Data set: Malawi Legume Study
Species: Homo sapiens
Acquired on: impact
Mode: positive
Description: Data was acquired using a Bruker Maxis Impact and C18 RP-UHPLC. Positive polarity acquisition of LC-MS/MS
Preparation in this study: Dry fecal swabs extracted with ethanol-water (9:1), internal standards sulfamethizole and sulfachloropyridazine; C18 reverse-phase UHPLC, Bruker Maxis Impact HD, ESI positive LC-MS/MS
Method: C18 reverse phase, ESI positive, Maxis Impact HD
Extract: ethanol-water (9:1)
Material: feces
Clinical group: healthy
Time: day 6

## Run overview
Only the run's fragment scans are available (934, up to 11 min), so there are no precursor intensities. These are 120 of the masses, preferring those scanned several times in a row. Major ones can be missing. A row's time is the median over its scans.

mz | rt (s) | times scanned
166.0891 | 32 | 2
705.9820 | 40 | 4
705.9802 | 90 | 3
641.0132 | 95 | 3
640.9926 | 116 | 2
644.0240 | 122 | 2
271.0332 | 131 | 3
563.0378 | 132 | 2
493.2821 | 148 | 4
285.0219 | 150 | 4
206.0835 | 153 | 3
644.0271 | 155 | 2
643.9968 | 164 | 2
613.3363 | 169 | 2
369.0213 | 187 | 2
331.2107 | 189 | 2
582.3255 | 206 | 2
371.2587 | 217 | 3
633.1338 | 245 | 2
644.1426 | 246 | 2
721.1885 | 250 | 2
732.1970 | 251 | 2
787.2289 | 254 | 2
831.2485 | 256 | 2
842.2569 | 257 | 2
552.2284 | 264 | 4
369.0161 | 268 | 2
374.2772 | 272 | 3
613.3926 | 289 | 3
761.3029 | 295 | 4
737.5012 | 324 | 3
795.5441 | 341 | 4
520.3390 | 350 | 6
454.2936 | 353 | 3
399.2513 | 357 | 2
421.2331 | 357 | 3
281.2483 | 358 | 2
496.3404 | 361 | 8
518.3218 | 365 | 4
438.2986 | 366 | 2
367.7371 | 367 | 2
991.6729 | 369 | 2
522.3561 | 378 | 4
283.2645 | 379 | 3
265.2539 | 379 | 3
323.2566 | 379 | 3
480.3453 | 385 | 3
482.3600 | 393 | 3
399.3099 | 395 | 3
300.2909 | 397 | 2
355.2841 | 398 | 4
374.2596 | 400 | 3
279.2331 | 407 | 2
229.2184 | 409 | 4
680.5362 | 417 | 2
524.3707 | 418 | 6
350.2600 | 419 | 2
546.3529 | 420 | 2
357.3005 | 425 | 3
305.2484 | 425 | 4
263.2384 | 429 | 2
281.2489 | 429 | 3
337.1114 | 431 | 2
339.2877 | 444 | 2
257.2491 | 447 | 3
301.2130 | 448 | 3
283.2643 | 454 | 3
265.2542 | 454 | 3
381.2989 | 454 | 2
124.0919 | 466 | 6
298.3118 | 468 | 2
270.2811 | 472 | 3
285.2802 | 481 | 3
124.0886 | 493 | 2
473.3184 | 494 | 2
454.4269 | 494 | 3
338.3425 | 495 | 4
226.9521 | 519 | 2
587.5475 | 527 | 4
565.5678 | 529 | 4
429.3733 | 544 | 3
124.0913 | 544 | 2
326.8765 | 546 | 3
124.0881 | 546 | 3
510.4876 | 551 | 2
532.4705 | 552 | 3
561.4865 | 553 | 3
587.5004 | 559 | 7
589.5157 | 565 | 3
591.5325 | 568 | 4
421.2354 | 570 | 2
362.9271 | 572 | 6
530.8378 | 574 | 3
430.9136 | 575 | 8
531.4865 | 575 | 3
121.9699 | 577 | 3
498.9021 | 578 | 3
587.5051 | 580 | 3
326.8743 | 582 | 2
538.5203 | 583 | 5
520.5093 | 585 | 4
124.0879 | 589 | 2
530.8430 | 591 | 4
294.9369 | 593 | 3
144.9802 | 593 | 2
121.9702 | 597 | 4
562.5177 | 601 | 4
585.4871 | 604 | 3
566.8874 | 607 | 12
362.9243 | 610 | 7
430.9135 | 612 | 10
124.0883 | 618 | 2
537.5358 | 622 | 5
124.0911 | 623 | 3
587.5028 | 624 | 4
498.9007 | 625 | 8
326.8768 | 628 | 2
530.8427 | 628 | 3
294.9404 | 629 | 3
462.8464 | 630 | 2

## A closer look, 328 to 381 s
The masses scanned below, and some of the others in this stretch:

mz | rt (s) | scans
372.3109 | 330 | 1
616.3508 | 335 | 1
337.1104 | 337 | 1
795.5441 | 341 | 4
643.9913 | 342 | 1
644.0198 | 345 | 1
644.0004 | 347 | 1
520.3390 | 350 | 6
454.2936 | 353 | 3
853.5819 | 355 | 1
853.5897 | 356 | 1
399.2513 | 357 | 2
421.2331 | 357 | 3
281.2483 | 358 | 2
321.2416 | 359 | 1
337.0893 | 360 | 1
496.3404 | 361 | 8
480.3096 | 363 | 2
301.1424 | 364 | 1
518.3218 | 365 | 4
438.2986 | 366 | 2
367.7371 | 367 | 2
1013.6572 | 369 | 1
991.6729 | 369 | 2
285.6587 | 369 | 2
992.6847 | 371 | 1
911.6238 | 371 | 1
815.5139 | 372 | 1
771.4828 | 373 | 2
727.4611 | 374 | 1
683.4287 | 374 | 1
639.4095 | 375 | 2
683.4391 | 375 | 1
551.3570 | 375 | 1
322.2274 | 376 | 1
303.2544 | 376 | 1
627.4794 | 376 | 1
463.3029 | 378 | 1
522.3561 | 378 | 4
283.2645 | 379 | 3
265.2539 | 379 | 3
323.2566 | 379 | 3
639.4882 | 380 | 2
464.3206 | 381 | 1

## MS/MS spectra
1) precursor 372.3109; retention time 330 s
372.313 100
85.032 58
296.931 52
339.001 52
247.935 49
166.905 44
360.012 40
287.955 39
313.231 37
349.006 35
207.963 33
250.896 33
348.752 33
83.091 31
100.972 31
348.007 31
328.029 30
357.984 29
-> Best ion formula, uncertain: C21H42NO4+. A better scan would help confirm this. Much of the strong signal is not assigned to this ion.

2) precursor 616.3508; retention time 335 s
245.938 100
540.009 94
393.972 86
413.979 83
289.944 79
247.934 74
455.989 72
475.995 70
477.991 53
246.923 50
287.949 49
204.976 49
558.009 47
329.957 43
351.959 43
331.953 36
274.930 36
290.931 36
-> Best ion formula, uncertain: C27H55NO12P+. A better scan would help confirm this. Much of the strong signal is not assigned to this ion.

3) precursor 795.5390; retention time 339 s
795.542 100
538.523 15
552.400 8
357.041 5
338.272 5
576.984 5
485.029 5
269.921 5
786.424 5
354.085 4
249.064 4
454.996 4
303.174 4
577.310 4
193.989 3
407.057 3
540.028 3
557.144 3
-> Best ion formula, uncertain: C39H80NaO14+. Another ion of the same compound would help confirm this.

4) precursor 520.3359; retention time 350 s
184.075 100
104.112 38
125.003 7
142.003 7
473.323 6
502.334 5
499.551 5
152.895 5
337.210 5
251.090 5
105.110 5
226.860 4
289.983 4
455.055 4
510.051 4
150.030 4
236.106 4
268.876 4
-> A weak lead: LPC 18:2, C26H50NO7P, [M+H]+. A better scan would help confirm this. Confidence 0.51.

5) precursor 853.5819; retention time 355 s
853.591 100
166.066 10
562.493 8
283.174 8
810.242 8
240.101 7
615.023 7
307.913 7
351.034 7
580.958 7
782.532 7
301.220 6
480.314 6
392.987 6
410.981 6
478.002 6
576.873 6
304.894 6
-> Best ion formula, uncertain: C42H86NaO15+. Another ion of the same compound would help confirm this.

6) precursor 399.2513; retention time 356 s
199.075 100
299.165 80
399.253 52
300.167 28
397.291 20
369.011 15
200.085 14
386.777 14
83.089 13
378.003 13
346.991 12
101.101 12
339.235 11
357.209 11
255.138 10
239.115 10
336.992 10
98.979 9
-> Best ion formula, uncertain: C18H40O7P+. A better scan would help confirm this.

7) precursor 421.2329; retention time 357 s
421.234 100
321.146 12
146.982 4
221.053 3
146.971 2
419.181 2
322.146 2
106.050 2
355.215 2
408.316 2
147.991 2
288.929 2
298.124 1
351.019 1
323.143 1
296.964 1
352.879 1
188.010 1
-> Tentatively Tri(butoxyethyl)phosphate, CCCCOCCOP(=O)(OCCOCCCC)OCCOCCCC (C18H39O7P, [M+Na]+).

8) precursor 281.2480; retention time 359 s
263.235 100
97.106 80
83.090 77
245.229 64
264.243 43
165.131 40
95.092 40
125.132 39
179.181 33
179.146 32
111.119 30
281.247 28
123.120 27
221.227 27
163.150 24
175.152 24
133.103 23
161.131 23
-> The ion is C18H33O2+. A better scan would help confirm this. Much of the strong signal is not assigned to this ion.

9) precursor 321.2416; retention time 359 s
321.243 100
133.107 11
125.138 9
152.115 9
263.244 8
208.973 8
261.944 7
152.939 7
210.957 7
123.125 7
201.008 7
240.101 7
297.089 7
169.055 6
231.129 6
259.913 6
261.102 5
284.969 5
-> Best ion formula, uncertain: C20H33O3+. A better scan would help confirm this.

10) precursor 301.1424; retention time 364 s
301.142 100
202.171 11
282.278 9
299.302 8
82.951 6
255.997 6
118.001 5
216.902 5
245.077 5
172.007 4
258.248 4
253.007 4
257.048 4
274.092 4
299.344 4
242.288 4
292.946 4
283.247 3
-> Best ion formula, uncertain: C16H22NaO4+. A better scan would help confirm this.

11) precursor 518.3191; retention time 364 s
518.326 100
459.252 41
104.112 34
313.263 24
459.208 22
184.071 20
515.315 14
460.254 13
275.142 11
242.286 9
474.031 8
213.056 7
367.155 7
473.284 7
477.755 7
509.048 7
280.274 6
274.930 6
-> Likely the lipid LPC 16:0 (C24H50NO7P, [M+Na]+).

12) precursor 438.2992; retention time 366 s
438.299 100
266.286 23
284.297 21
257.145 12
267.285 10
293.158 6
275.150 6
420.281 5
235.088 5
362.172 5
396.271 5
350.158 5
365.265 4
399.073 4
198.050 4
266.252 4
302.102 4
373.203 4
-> Best ion formula, uncertain: C21H45NO6P+.

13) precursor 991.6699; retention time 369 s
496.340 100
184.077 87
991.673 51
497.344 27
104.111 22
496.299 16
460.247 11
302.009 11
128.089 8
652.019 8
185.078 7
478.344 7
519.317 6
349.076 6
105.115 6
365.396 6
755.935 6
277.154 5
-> Elutes with scan 11, and the two masses fit one molecule, C24H50NO7P, as [M+Na]+ there and [2M+H]+ here. That would make the ion C48H101N2O14P2+.
Annotated peaks:
991.673: precursor
184.077: C12H10NO+

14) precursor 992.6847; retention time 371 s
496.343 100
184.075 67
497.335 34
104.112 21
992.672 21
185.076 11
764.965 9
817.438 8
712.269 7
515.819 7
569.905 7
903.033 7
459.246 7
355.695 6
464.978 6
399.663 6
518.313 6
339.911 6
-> Best ion formula, uncertain: C48H101N2O14P2+. What was isolated is the M+1 isotope of that ion. Confidence 0.86.

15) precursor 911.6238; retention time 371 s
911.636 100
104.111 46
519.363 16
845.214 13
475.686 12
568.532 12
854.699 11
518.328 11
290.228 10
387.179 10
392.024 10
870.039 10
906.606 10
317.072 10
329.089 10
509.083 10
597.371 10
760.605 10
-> The ion is C45H92NaO16+. Another ion of the same compound would help confirm this.

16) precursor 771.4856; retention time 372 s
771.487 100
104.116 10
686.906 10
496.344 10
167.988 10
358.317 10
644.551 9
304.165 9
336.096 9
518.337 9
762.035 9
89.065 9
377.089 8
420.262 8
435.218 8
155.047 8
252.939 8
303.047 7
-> Best ion formula, uncertain: C40H72N2O10P+. A better scan would help confirm this.

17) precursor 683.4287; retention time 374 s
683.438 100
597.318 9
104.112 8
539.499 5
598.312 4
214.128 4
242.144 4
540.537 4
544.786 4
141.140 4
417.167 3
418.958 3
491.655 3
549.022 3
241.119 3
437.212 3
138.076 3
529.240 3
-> Fragments with one fitting formula: 141.140 C8H17N2+.

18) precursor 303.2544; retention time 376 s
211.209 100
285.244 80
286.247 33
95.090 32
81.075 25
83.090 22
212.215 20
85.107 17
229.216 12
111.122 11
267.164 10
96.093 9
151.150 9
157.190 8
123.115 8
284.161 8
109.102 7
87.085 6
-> The ion is C17H35O4+. A better scan would help confirm this. Much of the strong signal is not assigned to this ion.

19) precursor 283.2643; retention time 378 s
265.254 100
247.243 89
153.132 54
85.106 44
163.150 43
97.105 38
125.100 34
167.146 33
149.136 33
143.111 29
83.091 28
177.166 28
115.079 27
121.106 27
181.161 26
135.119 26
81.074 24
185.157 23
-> The ion is C18H35O2+. A better scan would help confirm this. Much of the strong signal is not assigned to this ion.

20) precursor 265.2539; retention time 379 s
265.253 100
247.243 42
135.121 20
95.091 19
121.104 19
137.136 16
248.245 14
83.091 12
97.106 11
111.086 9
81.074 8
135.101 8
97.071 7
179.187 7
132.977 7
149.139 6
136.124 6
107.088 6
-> Best ion formula, uncertain: C18H33O+.

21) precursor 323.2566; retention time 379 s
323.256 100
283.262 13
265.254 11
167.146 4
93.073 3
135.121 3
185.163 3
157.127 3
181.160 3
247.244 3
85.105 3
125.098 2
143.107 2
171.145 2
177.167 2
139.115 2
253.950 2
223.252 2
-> The ion is C20H35O3+. A better scan would help confirm this.

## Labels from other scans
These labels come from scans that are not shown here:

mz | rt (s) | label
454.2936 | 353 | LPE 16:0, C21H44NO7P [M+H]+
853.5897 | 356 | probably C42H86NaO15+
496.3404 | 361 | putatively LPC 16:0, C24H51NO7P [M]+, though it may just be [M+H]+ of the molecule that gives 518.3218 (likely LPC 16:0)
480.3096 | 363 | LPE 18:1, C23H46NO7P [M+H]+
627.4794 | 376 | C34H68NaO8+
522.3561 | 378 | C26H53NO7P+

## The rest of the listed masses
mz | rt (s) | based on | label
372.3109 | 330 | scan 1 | tentatively C21H42NO4+ (the spectrum may be mixed)
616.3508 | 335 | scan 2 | tentatively C27H55NO12P+ (the spectrum may be mixed)
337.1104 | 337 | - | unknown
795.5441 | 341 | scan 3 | tentatively C39H80NaO14+
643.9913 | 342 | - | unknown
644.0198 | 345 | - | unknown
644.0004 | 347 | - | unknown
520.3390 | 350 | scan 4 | tentatively LPC 18:2, C26H50NO7P [M+H]+
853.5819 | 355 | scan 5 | tentatively C42H86NaO15+
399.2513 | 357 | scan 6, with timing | probably [M+H]+ of the molecule that gives 421.2331 (tentatively Tri(butoxyethyl)phosphate), usually a lab contaminant
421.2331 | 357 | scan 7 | tentatively Tri(butoxyethyl)phosphate, C18H39O7P [M+Na]+, usually a lab contaminant
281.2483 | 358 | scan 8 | probably C18H33O2+ (the spectrum may be mixed)
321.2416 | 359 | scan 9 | tentatively C20H33O3+
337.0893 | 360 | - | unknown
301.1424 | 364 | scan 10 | tentatively C16H22NaO4+
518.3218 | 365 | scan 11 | likely LPC 16:0, C24H50NO7P [M+Na]+
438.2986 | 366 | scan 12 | tentatively C21H45NO6P+
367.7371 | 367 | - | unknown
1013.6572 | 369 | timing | probably [2M+Na]+ of the molecule that gives 518.3218 (likely LPC 16:0)
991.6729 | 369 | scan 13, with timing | probably [2M+H]+ of the molecule that gives 518.3218 (likely LPC 16:0)
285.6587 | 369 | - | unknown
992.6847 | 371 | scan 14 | perhaps an isotope peak of C48H101N2O14P2+
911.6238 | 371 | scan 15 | probably C45H92NaO16+
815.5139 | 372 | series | likely an ethoxylated polymer, one of a series with steps of C2H4O
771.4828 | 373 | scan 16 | tentatively C40H72N2O10P+
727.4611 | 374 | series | likely an ethoxylated polymer, one of a series with steps of C2H4O
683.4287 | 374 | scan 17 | unknown
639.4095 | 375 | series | likely an ethoxylated polymer, one of a series with steps of C2H4O
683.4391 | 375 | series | likely an ethoxylated polymer, one of a series with steps of C2H4O
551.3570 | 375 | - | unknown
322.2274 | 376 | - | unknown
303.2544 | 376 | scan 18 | probably C17H35O4+ (the spectrum may be mixed)
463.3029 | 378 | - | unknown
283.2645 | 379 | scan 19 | probably C18H35O2+ (the spectrum may be mixed)
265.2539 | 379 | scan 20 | tentatively C18H33O+
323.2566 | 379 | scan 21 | probably C20H35O3+
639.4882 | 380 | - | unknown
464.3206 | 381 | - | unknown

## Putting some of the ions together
- At 357 s, 2 masses probably come from one molecule, tentatively Tri(butoxyethyl)phosphate (C18H39O7P), usually a lab contaminant: 421.2331 [M+Na]+ and 399.2513 [M+H]+.
- At 365 s, 3 masses probably come from one molecule, likely LPC 16:0 (C24H50NO7P): 518.3218 [M+Na]+, 991.6729 [2M+H]+ and 1013.6572 [2M+Na]+.